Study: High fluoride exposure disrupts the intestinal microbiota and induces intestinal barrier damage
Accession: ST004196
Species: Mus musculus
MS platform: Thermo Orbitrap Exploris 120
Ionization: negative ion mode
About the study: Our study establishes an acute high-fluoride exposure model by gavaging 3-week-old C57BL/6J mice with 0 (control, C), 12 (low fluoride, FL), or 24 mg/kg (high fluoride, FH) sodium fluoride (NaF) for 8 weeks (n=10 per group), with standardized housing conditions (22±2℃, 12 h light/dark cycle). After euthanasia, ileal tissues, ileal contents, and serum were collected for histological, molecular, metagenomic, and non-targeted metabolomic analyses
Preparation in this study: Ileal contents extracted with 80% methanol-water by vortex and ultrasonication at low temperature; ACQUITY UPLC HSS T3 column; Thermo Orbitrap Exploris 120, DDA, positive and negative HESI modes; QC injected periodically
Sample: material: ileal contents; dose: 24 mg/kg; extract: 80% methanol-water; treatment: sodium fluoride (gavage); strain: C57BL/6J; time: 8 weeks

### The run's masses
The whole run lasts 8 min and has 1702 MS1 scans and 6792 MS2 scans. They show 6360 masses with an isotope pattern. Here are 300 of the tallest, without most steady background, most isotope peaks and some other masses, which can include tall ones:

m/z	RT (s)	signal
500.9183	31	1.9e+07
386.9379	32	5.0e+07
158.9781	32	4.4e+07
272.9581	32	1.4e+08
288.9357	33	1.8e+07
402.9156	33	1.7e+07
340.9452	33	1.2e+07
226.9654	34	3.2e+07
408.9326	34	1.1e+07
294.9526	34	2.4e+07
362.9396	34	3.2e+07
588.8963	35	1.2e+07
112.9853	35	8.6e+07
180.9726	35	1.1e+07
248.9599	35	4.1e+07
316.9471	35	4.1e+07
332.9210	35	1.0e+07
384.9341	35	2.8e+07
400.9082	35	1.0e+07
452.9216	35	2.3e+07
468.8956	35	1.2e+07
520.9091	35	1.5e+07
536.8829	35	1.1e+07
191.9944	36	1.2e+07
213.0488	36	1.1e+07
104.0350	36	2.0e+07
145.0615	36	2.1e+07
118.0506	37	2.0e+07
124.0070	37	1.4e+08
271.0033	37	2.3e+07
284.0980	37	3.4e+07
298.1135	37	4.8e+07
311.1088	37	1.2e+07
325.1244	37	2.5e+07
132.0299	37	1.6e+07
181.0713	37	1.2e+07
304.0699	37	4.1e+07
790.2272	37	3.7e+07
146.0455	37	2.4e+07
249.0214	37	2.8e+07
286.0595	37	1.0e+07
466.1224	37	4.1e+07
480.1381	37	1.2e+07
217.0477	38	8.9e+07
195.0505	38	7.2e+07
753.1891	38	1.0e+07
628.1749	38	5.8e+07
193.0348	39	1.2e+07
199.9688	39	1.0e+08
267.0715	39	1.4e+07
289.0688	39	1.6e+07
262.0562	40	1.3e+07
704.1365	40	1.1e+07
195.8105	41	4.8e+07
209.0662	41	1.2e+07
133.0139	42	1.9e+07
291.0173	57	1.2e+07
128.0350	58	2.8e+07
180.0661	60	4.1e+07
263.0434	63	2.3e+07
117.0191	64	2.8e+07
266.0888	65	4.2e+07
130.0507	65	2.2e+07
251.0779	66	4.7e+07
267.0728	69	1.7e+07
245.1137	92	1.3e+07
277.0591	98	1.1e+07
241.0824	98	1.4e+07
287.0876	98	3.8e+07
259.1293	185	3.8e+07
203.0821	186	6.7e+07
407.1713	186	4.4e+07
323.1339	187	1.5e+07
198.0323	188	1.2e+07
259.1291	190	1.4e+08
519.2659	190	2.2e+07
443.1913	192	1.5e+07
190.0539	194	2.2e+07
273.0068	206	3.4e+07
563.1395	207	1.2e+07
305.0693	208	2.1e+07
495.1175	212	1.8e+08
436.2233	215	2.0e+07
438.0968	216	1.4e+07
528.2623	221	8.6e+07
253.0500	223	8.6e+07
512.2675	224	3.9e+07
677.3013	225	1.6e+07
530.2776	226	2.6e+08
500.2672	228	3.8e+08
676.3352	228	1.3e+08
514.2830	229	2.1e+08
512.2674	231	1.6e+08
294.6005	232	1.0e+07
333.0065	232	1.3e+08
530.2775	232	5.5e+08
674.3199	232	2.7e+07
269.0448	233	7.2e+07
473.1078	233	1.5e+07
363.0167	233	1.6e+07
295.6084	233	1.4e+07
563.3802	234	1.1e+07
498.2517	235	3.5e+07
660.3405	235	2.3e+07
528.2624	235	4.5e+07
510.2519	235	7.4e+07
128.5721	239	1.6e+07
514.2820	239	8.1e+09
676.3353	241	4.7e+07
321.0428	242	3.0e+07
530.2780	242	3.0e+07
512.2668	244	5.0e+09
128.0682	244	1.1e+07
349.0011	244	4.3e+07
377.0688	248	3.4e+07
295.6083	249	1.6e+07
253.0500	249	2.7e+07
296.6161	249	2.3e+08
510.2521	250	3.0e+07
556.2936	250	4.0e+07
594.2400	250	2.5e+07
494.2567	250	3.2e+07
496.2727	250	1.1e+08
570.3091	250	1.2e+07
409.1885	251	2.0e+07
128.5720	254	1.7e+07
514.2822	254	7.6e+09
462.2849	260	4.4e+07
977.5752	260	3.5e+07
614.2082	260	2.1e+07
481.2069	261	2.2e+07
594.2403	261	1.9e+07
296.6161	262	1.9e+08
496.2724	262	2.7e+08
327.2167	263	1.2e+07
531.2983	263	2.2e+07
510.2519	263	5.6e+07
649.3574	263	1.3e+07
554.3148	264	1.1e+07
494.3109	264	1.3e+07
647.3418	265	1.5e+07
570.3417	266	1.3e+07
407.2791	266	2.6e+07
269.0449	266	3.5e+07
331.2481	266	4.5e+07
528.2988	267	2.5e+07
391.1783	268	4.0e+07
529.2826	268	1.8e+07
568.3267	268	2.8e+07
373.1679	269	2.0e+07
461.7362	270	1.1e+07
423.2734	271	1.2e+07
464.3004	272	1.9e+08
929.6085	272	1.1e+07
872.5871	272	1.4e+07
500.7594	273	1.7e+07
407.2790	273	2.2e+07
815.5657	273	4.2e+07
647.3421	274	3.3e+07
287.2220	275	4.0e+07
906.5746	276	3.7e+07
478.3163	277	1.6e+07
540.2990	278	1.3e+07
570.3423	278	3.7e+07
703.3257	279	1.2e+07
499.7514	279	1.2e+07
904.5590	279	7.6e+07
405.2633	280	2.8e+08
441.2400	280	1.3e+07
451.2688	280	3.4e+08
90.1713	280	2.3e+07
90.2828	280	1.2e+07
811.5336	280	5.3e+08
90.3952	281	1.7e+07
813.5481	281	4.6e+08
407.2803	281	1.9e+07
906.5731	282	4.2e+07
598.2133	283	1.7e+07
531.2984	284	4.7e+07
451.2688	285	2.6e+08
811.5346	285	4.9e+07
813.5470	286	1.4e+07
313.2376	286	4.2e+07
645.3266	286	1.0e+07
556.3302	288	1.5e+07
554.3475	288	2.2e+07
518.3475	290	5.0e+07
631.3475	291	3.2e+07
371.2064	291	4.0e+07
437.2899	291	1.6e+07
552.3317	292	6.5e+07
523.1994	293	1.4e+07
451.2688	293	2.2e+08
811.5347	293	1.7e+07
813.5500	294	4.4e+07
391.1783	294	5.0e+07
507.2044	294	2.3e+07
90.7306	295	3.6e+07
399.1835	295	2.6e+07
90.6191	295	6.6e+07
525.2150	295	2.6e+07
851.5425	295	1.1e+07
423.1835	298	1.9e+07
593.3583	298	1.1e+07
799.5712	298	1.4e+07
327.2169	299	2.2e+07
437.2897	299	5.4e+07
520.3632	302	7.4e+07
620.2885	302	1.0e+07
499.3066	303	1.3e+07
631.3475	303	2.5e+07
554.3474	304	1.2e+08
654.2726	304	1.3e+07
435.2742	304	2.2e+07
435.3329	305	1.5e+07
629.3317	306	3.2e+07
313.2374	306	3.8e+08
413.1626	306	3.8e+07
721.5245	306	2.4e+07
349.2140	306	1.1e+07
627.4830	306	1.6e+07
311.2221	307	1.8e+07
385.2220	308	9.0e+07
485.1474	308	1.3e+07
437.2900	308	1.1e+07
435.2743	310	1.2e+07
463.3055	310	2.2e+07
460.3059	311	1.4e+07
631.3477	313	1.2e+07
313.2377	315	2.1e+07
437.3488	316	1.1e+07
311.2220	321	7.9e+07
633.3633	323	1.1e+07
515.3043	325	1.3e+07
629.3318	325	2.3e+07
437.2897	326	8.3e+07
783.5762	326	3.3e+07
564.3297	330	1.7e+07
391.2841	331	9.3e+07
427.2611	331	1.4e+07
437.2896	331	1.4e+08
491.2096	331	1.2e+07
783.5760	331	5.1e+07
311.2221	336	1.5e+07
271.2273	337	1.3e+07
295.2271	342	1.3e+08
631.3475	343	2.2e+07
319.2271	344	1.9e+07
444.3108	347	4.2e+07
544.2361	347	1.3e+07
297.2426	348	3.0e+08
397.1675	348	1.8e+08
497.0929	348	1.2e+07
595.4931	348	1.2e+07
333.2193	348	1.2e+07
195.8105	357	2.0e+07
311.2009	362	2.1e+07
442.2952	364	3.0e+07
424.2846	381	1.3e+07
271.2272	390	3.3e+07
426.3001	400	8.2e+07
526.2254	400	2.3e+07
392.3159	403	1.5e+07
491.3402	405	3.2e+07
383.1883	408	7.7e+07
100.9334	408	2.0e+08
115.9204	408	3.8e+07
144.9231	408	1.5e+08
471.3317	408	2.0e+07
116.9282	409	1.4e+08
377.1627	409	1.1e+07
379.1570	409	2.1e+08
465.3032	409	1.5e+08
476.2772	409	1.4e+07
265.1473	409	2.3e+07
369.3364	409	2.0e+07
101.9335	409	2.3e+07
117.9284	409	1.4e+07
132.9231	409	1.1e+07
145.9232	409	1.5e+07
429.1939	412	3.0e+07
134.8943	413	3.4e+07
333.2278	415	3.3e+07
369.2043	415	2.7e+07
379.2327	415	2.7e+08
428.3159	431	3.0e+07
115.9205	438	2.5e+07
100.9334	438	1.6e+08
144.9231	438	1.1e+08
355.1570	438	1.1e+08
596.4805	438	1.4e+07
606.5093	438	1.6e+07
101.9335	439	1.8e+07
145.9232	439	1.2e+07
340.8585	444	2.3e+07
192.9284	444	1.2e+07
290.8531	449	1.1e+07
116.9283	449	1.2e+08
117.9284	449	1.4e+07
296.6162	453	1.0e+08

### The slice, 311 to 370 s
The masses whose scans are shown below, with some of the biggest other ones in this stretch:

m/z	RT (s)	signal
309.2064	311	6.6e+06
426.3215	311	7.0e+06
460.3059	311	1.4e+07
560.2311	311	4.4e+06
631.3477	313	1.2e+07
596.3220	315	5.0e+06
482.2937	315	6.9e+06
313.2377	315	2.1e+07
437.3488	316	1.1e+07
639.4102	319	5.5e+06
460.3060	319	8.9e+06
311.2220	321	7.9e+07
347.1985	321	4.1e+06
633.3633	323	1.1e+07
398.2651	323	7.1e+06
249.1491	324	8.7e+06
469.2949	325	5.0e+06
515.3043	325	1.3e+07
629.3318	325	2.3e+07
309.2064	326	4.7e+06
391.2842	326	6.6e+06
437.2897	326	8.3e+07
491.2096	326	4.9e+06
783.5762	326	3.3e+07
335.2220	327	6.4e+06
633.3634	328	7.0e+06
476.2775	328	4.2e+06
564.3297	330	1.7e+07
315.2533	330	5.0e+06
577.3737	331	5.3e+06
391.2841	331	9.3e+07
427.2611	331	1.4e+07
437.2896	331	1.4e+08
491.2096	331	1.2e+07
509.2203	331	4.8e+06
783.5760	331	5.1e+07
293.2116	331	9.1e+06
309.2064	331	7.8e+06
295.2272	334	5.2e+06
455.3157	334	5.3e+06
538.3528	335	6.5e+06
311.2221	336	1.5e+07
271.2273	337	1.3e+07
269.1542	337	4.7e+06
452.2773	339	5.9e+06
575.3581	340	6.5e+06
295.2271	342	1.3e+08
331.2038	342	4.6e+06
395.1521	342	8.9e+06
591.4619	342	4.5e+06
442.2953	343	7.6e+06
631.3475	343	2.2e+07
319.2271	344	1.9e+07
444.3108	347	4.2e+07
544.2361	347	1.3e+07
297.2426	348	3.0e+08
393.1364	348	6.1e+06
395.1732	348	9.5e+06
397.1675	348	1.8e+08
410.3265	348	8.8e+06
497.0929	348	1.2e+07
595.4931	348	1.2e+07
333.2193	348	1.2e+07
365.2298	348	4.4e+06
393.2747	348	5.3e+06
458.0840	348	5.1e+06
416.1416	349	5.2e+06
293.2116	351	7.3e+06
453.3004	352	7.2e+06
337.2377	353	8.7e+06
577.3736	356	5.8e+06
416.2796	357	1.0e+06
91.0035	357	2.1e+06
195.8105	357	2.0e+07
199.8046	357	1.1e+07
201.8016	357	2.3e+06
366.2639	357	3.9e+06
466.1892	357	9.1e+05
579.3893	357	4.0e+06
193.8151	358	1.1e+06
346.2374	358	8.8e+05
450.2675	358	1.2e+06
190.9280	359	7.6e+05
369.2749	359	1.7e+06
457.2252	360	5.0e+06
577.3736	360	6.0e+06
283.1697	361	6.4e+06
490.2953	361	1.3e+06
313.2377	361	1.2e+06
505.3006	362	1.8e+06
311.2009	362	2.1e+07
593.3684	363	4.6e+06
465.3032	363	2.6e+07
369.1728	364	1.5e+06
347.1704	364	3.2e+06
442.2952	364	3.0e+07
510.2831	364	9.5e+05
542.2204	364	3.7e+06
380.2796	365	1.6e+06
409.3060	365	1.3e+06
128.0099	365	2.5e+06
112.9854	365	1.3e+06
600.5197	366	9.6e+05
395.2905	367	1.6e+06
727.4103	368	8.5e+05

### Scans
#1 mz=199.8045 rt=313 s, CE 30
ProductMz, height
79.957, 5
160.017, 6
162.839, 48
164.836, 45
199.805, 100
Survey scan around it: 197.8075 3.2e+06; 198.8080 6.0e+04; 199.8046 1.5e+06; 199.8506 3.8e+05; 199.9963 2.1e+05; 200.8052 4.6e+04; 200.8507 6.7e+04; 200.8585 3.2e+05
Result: Reads as inorganic or metal-containing ion. Confidence 0.80.

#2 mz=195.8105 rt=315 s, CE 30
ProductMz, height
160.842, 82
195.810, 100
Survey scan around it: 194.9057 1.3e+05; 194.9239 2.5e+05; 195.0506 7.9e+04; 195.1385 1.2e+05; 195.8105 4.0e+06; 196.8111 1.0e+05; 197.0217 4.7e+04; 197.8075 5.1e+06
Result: Reads as inorganic or metal-containing ion. A better scan would help confirm this. Confidence 0.68.

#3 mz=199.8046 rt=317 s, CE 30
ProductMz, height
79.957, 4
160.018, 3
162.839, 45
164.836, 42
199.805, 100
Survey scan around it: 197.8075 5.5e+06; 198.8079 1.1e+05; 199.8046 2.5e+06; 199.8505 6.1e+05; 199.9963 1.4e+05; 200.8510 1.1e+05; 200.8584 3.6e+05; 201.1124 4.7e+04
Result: Reads as inorganic or metal-containing ion. A better scan would help confirm this. Confidence 0.78.

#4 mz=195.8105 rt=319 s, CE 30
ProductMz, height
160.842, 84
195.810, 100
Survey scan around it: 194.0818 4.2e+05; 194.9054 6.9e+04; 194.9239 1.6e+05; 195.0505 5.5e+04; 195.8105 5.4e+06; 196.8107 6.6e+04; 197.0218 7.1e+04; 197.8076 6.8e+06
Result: Reads as inorganic or metal-containing ion. A better scan would help confirm this. Confidence 0.74.

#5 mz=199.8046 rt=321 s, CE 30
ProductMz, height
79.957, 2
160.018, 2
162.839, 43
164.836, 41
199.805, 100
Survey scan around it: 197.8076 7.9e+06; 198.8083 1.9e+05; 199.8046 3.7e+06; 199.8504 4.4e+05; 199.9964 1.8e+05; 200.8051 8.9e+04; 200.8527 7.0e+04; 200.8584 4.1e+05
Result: Reads as inorganic or metal-containing ion. A better scan would help confirm this. Confidence 0.78.

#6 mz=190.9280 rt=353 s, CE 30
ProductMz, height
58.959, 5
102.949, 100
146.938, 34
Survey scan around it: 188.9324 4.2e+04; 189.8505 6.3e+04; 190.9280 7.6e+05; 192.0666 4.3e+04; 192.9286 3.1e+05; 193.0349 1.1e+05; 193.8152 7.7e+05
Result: Reads as inorganic or metal-containing ion. Confidence 0.80.

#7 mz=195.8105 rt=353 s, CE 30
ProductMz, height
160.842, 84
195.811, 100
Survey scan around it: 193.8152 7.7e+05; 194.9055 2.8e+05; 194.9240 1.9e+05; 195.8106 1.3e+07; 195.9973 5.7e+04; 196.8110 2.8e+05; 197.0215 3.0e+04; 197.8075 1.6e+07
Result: Reads as inorganic or metal-containing ion. A better scan would help confirm this. Confidence 0.68.

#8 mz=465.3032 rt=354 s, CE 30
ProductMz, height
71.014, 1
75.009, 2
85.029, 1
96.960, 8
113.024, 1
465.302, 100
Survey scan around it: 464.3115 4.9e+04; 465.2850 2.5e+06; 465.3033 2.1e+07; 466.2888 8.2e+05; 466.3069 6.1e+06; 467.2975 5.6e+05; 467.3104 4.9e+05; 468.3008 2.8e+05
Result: Tentatively cholesterol sulfate, CC(C)CCCC(C)C1CCC2C3CC=C4CC(OS(=O)(=O)O)CCC4(C)C3CCC12C or a related isomer (C27H46O4S, [M-H]-). Confidence 0.62.
Possible structures for C27H46O4S [M-H]- (probability):
- cholesterol sulfate, CC(C)CCCC(C)C1CCC2C3CC=C4CC(OS(=O)(=O)O)CCC4(C)C3CCC12C 41%
- CC(CCC(C)(C)C)C1CCC2C3CC=C4CC(OS(=O)(=O)O)CCC4(C)C3CCC12C 9%
- CC(C)CCCC(C)C1CC2C3CC=C4CC(OS(=O)(=O)O)CCC4(C)C3CCC2(C)C1 7%
- CC(C)CCCC(C)C1CCC2C3CC=C4CCCC(OS(=O)(=O)O)C4(C)C3CCC12C 4%
- CCCCCCCCC1CCC2C3CC=C4CC(OS(=O)(=O)O)CCC4(C)C3CCC12C 3%
- not listed 36%
Peaks:
- 71.014 = C3H3O2-
- 75.009 = C2H3O3-
- 85.029 = C4H5O2-
- 96.960 = HO4S-
- 113.024 = C5H5O3-
- 465.302 = C27H45O4S- (precursor)

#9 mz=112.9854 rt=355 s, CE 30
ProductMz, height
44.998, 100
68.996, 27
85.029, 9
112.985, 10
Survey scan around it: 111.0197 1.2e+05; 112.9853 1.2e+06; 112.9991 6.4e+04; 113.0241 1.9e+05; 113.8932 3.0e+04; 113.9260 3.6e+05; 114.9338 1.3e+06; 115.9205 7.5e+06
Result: The ion is C2F3O2-. Much of the strong signal is not assigned to this ion.

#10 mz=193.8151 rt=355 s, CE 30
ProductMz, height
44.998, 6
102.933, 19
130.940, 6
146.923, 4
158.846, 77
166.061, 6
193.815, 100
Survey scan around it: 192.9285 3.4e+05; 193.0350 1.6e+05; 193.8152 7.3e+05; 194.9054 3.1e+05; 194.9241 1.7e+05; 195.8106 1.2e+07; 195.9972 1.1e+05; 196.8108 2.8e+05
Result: Reads as inorganic or metal-containing ion. Confidence 0.80.

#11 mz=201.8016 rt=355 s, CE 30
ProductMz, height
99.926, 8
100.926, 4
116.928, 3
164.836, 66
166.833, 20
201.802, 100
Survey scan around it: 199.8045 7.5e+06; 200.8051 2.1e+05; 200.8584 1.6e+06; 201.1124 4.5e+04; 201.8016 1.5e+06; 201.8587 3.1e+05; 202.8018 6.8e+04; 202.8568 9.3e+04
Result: Reads as inorganic or metal-containing ion. Confidence 0.80.

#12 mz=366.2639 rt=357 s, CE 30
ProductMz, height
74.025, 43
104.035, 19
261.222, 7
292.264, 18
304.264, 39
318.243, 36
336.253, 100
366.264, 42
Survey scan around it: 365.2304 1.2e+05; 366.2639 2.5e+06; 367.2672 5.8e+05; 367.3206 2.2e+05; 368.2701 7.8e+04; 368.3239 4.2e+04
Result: Tentatively the lipid FA 18:2 amide of serine (C21H37NO4, [M-H]-). Confidence 0.65.
Peaks:
- 74.025 = C2H4NO2-
- 104.035 = C3H6NO3-
- 261.222 = C18H29O- (loss of C3H7NO3)
- 292.264 = C19H34NO- (loss of C2H2O3)
- 304.264 = C20H34NO- (loss of CH2O3)
- 318.243 = C20H32NO2- (loss of CH4O2)
- 336.253 = C20H34NO3- (loss of CH2O)
- 366.264 = C21H36NO4- (precursor)

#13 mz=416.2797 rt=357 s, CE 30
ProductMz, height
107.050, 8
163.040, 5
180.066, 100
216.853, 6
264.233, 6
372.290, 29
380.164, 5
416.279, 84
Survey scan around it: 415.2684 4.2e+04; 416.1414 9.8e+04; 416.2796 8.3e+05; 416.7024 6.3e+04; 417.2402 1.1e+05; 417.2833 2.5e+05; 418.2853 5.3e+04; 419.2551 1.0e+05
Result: Tentatively the lipid FA 16:1 amide of tyrosine (C25H39NO4, [M-H]-). Confidence 0.60.
Peaks:
- 107.050 = C7H7O-
- 163.040 = C9H7O3-
- 180.066 = C9H10NO3-
- 264.233 = C17H30NO- (loss of C8H8O3)
- 372.290 = C24H38NO2- (loss of CO2)
- 416.279 = C25H38NO4- (precursor)

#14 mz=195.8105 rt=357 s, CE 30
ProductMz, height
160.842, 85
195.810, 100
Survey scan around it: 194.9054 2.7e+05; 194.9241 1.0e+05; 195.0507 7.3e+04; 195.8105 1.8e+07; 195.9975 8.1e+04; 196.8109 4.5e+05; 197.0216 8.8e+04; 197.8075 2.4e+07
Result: Reads as inorganic or metal-containing ion. Confidence 0.80.

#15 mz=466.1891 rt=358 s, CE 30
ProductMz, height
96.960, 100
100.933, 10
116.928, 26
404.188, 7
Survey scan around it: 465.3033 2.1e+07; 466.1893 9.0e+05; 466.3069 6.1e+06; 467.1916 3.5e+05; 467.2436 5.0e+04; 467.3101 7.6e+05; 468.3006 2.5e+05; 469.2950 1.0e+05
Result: Candidate ion formulas, none certain: C23H32NO7S- 0.20. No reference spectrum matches. The spectrum may be mixed.

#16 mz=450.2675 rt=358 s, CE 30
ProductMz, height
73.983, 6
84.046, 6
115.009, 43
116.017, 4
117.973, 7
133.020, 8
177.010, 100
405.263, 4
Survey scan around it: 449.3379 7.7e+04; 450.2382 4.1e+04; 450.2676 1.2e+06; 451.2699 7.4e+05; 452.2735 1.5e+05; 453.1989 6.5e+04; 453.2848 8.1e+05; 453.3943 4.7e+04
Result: Low-mass fragments fit 84.046 C4H6NO-. No formula scored well. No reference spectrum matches.

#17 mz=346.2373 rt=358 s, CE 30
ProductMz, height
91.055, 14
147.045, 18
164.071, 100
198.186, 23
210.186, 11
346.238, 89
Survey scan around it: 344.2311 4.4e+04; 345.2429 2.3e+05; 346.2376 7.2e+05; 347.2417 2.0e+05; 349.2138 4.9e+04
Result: N-Dodecanoylphenylalanine, CCCCCCCCCCCC(=O)NC(Cc1ccccc1)C(=O)O or a close isomer (C21H33NO3, [M-H]-). Confidence 0.96.
Possible structures for C21H33NO3 [M-H]- (probability):
- N-Dodecanoylphenylalanine, CCCCCCCCCCCC(=O)NC(Cc1ccccc1)C(=O)O 47%
- not listed 53%
Peaks:
- 91.055 = C7H7-
- 147.045 = C9H7O2- (loss of C12H25NO)
- 164.071 = C9H10NO2- (loss of C12H22O)
- 198.186 = C12H24NO- (loss of C9H8O2)
- 210.186 = C13H24NO- (loss of C8H8O2)
- 346.238 = C21H32NO3- (precursor)

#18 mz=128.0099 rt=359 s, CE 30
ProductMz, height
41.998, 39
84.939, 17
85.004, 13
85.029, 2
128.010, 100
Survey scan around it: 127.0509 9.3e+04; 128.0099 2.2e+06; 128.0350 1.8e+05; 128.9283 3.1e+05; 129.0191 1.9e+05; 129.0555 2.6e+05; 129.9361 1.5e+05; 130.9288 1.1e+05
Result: The ion is C3H2N3O3-. Confidence 1.00.
Peaks:
- 41.998 = CNO- (loss of C2H2N2O2)
- 85.004 = C2HN2O2- (loss of HNCO)
- 128.010 = C3H2N3O3- (precursor)

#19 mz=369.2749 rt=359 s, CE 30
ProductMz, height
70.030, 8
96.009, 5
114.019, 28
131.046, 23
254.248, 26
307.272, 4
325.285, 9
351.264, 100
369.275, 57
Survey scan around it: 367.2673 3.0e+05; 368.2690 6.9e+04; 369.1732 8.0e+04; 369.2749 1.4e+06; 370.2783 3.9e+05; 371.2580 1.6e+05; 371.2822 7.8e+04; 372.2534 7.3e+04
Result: The ion is C20H37N2O4-. Confidence 1.00.
Peaks:
- 70.030 = C3H4NO-
- 96.009 = C4H2NO2-
- 114.019 = C4H4NO3-
- 131.046 = C4H7N2O3-
- 254.248 = C16H32NO- (loss of C4H5NO3)
- 325.285 = C19H37N2O2- (loss of CO2)
- 351.264 = C20H35N2O3- (loss of H2O)
- 369.275 = C20H37N2O4- (precursor)

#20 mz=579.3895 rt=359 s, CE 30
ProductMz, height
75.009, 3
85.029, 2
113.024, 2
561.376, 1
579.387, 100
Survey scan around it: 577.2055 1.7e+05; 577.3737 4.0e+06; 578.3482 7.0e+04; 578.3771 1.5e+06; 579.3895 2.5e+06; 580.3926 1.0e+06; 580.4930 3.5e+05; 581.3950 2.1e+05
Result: Likely formula C33H56O8 ([M-H]-, ion C33H55O8-). Confidence 0.96.
Peaks:
- 75.009 = C2H3O3-
- 85.029 = C4H5O2-
- 113.024 = C5H5O3-
- 579.387 = C33H55O8- (precursor)

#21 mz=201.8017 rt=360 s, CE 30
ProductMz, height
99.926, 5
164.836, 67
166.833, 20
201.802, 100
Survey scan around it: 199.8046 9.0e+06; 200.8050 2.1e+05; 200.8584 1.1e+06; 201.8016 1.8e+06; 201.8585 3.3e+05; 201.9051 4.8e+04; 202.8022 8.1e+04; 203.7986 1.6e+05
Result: Reads as inorganic or metal-containing ion. Confidence 0.80.

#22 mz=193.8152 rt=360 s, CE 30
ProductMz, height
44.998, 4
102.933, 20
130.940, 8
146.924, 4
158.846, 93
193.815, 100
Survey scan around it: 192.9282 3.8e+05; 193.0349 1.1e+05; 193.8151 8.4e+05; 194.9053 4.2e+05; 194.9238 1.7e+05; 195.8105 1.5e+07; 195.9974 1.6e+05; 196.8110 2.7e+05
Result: Reads as inorganic or metal-containing ion. Confidence 0.80.

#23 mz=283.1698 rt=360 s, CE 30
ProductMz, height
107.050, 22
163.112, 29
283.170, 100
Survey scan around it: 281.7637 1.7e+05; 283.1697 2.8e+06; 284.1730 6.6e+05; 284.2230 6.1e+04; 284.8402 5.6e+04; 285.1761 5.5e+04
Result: Likely formula C19H24O2 ([M-H]-, ion C19H23O2-). Confidence 0.99.
Possible structures for C19H24O2 [M-H]- (probability):
- Cc1ccc(O)c(Cc2cc(C)cc(C(C)(C)C)c2O)c1 47%
- not listed 53%
Peaks:
- 107.050 = C7H7O- (loss of C12H16O)
- 163.112 = C11H15O- (loss of C8H8O)
- 283.170 = C19H23O2- (precursor)

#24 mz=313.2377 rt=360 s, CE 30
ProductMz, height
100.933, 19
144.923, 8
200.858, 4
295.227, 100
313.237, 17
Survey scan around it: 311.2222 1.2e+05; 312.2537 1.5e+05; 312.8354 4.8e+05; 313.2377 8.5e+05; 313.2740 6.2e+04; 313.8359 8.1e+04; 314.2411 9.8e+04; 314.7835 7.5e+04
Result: Tentatively the lipid FA 18:1;O2 (C18H34O4, [M-H]-). Confidence 0.55.
Peaks:
- 295.227 = C18H31O3- (loss of H2O)
- 313.237 = C18H33O4- (precursor)

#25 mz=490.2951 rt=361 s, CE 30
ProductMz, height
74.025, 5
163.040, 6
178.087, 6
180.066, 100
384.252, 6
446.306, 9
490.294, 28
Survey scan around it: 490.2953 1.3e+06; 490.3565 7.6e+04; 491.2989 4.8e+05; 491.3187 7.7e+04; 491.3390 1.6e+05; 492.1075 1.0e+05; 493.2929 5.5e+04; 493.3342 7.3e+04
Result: The ion is C31H40NO4-. Confidence 0.99.
Peaks:
- 74.025 = C2H4NO2-
- 163.040 = C9H7O3-
- 178.087 = C10H12NO2-
- 180.066 = C9H10NO3-
- 446.306 = C30H40NO2- (loss of CO2)
- 490.294 = C31H40NO4- (precursor)

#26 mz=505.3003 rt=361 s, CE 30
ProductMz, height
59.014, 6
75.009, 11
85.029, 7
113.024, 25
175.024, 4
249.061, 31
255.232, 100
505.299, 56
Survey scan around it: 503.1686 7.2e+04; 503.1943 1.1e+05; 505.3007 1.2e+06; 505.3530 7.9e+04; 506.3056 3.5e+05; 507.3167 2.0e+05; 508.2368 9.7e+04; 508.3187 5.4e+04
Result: The ion is C25H45O10-. Confidence 0.99.
Peaks:
- 59.014 = C2H3O2-
- 75.009 = C2H3O3-
- 85.029 = C4H5O2-
- 113.024 = C5H5O3-
- 175.024 = C6H7O6-
- 249.061 = C9H13O8-
- 255.232 = C16H31O2-
- 505.299 = C25H45O10- (precursor)

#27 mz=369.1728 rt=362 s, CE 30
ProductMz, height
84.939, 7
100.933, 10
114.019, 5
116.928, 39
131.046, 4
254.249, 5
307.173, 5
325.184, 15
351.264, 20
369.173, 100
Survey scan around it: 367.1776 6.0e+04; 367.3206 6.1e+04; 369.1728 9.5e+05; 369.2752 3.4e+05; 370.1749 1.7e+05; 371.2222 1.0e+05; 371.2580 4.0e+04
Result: Mass differences fit CO2 to 325.184. Low-mass fragments fit 114.019 C4H4NO3-. No formula scored well. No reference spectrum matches.

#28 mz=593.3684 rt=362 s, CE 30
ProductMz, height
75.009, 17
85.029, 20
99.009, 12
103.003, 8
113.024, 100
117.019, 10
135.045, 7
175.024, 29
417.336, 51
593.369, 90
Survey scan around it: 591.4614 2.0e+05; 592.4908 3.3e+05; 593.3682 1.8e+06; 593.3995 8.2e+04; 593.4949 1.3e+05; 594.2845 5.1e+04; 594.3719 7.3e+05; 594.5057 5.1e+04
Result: The ion is C33H53O9-. Confidence 0.98.
Peaks:
- 75.009 = C2H3O3-
- 85.029 = C4H5O2-
- 99.009 = C4H3O3-
- 103.003 = C3H3O4-
- 113.024 = C5H5O3-
- 117.019 = C4H5O4-
- 135.045 = C8H7O2-
- 175.024 = C6H7O6-
- 417.336 = C27H45O3- (loss of C6H8O6)
- 593.369 = C33H53O9- (precursor)

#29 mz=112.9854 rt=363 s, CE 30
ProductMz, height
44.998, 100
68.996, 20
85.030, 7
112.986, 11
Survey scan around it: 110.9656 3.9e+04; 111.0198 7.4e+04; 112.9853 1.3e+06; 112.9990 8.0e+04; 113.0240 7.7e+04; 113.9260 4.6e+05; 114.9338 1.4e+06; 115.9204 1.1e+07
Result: The ion is C2F3O2-. Much of the strong signal is not assigned to this ion.

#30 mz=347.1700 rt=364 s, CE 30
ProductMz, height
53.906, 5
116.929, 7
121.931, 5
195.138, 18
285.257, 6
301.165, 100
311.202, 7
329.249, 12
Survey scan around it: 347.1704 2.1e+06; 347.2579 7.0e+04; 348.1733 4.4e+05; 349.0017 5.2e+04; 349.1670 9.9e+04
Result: Tentative composition C16H27O8-. Confidence 0.83.
Peaks:
- 195.138 = C12H19O2- (loss of C4H8O6)
- 301.165 = C15H25O6- (loss of CH2O2)

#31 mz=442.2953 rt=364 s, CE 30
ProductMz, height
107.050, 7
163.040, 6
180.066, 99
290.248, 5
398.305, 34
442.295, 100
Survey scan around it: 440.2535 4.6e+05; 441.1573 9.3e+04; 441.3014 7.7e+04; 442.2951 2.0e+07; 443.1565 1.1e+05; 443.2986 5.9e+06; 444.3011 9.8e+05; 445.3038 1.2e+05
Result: The ion is C27H40NO4-. Confidence 1.00. Likely class: Carboxylic acids and derivatives.
Peaks:
- 107.050 = C7H7O-
- 163.040 = C9H7O3-
- 180.066 = C9H10NO3-
- 290.248 = C19H32NO- (loss of C8H8O3)
- 398.305 = C26H40NO2- (loss of CO2)
- 442.295 = C27H40NO4- (precursor)

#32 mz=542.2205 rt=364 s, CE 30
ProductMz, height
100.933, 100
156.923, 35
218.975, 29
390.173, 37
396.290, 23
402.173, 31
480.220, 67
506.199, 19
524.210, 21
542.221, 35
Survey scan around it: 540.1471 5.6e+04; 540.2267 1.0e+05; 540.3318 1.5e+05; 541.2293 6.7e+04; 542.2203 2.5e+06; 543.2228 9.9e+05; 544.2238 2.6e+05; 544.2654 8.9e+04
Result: Mass differences fit H2O to 524.210, 2 H2O to 506.199. No formula scored well. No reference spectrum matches.

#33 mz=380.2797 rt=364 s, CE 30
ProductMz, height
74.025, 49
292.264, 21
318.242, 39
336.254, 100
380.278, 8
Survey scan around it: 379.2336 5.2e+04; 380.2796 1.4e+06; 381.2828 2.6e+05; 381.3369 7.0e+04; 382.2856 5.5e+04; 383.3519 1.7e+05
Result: Likely formula C22H39NO4 ([M-H]-, ion C22H38NO4-). Confidence 0.99.
Peaks:
- 74.025 = C2H4NO2-
- 292.264 = C19H34NO- (loss of C3H4O3)
- 318.242 = C20H32NO2- (loss of C2H6O2)
- 336.254 = C20H34NO3- (loss of C2H4O)
- 380.278 = C22H38NO4- (precursor)

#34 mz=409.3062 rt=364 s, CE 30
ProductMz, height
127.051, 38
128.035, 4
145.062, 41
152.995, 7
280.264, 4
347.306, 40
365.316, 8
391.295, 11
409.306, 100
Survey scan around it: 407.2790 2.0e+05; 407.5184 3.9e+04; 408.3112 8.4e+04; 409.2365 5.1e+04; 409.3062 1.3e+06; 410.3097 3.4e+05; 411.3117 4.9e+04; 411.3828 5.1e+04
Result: The ion is C23H41N2O4-. Confidence 1.00.
Peaks:
- 127.051 = C5H7N2O2-
- 128.035 = C5H6NO3-
- 145.062 = C5H9N2O3-
- 280.264 = C18H34NO- (loss of C5H7NO3)
- 347.306 = C22H39N2O- (loss of CH2O3)
- 365.316 = C22H41N2O2- (loss of CO2)
- 391.295 = C23H39N2O3- (loss of H2O)
- 409.306 = C23H41N2O4- (precursor)

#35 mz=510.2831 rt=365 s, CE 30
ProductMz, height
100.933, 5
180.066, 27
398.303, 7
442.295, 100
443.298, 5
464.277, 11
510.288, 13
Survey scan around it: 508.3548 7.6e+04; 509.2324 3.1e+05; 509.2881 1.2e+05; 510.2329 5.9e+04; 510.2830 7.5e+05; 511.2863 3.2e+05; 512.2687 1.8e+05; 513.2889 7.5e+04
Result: Tentative composition C23H45NO9P-.

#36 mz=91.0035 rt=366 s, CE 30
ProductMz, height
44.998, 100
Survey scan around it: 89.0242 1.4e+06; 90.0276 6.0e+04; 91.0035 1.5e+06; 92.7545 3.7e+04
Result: The ion is C2H3O4-. A better scan would help confirm this. Confidence 0.90.
Peaks:
- 44.998 = CHO2- (loss of CH2O2)

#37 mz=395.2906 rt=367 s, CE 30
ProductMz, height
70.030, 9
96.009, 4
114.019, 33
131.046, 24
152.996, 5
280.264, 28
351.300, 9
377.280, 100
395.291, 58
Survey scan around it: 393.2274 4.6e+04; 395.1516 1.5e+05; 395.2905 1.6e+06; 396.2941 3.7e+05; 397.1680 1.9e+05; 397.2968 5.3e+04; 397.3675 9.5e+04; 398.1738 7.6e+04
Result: The ion is C22H39N2O4-. Confidence 1.00. Likely class: Carboxylic acids and derivatives.
Peaks:
- 70.030 = C3H4NO-
- 96.009 = C4H2NO2-
- 114.019 = C4H4NO3-
- 131.046 = C4H7N2O3-
- 280.264 = C18H34NO- (loss of C4H5NO3)
- 351.300 = C21H39N2O2- (loss of CO2)
- 377.280 = C22H37N2O3- (loss of H2O)
- 395.291 = C22H39N2O4- (precursor)

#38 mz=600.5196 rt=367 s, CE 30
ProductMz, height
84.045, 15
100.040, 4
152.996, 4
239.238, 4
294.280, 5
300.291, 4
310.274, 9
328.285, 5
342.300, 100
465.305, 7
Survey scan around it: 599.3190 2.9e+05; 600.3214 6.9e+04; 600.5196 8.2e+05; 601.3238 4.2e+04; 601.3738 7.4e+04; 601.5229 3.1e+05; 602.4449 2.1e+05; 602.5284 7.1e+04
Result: Tentative composition C35H70NO6-. Confidence 0.89.
Peaks:
- 84.045 = C4H6NO-
- 100.040 = C4H6NO2-
- 239.238 = C16H31O-
- 294.280 = C19H36NO-
- 300.291 = C18H38NO2-
- 310.274 = C19H36NO2-
- 328.285 = C19H38NO3-
- 342.300 = C20H40NO3-

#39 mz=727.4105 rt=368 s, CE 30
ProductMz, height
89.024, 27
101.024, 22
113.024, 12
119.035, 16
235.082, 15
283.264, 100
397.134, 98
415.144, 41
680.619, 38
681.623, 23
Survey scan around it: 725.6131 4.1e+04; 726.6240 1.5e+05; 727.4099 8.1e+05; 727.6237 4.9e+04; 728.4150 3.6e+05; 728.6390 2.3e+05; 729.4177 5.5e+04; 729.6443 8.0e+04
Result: Tentative composition C34H63O16-.
Peaks:
- 89.024 = C3H5O3-
- 101.024 = C4H5O3-
- 113.024 = C5H5O3-
- 119.035 = C4H7O4-
- 235.082 = C9H15O7-
- 283.264 = C18H35O2-
- 397.134 = C15H25O12-
- 415.144 = C15H27O13-

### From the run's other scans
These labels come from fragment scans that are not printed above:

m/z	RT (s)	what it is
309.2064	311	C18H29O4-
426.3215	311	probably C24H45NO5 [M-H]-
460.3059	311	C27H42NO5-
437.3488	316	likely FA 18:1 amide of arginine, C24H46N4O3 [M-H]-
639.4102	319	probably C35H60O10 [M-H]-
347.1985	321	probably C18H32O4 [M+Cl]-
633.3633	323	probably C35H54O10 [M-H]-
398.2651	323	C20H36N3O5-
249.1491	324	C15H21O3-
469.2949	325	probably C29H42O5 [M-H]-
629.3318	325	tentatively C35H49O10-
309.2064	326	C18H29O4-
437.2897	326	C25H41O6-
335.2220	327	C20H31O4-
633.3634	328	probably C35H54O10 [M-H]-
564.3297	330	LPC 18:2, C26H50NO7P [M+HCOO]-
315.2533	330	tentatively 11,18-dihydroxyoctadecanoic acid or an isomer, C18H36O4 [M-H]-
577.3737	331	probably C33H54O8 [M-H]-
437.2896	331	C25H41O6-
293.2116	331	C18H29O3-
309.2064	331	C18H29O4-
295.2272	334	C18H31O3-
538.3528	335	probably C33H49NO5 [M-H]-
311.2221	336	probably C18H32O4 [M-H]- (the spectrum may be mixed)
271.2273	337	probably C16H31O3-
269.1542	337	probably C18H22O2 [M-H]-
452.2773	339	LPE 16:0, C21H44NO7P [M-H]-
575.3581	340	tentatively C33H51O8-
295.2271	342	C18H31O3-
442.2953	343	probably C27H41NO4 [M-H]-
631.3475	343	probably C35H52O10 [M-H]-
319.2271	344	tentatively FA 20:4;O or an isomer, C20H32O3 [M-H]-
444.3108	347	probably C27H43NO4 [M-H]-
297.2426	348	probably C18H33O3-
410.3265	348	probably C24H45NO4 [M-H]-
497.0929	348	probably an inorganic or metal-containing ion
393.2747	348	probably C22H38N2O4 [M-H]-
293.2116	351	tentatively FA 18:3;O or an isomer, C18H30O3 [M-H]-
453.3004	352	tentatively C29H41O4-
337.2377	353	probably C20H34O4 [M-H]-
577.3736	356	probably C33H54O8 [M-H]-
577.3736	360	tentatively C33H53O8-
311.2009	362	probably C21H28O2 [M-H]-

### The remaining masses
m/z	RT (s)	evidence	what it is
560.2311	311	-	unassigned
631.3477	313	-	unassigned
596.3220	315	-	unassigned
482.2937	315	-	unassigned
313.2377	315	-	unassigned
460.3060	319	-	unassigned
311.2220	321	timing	probably [M-H]- of the molecule that gives 347.1985 (C18H32O4)
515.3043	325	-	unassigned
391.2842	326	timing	probably [M-H]- of the molecule that gives 437.2897 (C24H40O4)
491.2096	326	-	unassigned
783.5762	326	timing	probably [2M-H]- of the molecule that gives 437.2897 (C24H40O4)
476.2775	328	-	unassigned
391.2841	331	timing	probably [M-H]- of the molecule that gives 437.2896 (C24H40O4)
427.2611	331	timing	probably [M+Cl]- of the molecule that gives 437.2896 (C24H40O4)
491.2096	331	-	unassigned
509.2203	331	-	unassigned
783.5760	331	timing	probably [2M-H]- of the molecule that gives 437.2896 (C24H40O4)
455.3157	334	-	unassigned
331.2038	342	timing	probably [M+Cl]- of the molecule that gives 295.2271 (C18H32O3)
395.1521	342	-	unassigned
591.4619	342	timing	probably [2M-H]- of the molecule that gives 295.2271 (C18H32O3)
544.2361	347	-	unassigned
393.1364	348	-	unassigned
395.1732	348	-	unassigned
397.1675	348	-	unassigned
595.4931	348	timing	probably [2M-H]- of the molecule that gives 297.2426 (C18H34O3)
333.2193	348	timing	probably [M+Cl]- of the molecule that gives 297.2426 (C18H34O3)
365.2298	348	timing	probably [M-H+HCOONa]- of the molecule that gives 297.2426 (C18H34O3)
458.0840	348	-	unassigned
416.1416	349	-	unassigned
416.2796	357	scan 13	tentatively FA 16:1 amide of tyrosine, C25H39NO4 [M-H]-
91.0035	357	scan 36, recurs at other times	probably C2H3O4- (perhaps background, or a peak's tail)
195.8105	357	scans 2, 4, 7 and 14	probably an inorganic or metal-containing ion
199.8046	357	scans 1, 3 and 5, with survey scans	probably an isotope peak of 197.8075
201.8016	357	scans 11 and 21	probably an inorganic or metal-containing ion
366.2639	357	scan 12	tentatively FA 18:2 amide of serine, C21H37NO4 [M-H]-
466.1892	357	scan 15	unassigned
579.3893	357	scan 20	probably C33H56O8 [M-H]-
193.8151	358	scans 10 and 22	probably an inorganic or metal-containing ion
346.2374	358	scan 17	N-Dodecanoylphenylalanine or an isomer, C21H33NO3 [M-H]-
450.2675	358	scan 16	unassigned
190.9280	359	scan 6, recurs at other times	probably an inorganic or metal-containing ion (perhaps background, or a peak's tail)
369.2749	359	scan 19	C20H37N2O4-
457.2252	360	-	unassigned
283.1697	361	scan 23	probably C19H24O2 [M-H]-
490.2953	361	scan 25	C31H40NO4-
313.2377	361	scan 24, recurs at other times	tentatively FA 18:1;O2, C18H34O4 [M-H]- (perhaps background, or a peak's tail)
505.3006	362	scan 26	C25H45O10-
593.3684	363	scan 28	C33H53O9-
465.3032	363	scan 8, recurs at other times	tentatively cholesterol sulfate or an isomer, C27H46O4S [M-H]- (perhaps background, or a peak's tail)
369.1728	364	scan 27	unassigned
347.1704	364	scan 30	tentatively C16H27O8-
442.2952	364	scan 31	C27H40NO4-
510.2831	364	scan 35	tentatively C23H45NO9P-
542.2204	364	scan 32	unassigned
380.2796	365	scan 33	probably C22H39NO4 [M-H]-
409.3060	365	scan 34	C23H41N2O4-
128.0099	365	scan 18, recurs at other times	C3H2N3O3- (perhaps background, or a peak's tail)
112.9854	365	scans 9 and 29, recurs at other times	probably C2F3O2- (the spectrum may be mixed) (perhaps background, or a peak's tail)
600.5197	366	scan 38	tentatively C35H70NO6-
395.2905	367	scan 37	C22H39N2O4-
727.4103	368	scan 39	tentatively C34H63O16-

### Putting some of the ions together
- At 321 s, 2 masses probably come from one molecule, C18H32O4: 347.1985 [M+Cl]- and 311.2220 [M-H]-.
- At 326 s, 3 masses probably come from one molecule, C24H40O4: 437.2897 [M+HCOO]-, 391.2842 [M-H]- and 783.5762 [2M-H]-.
- At 331 s, 4 masses probably come from one molecule, C24H40O4: 437.2896 [M+HCOO]-, 391.2841 [M-H]-, 427.2611 [M+Cl]- and 783.5760 [2M-H]-.
- At 342 s, 3 masses probably come from one molecule, C18H32O3: 295.2271 [M-H]-, 331.2038 [M+Cl]- and 591.4619 [2M-H]-.
- At 348 s, 4 masses probably come from one molecule, C18H34O3: 297.2426 [M-H]-, 333.2193 [M+Cl]-, 365.2298 [M-H+HCOONa]- and 595.4931 [2M-H]-.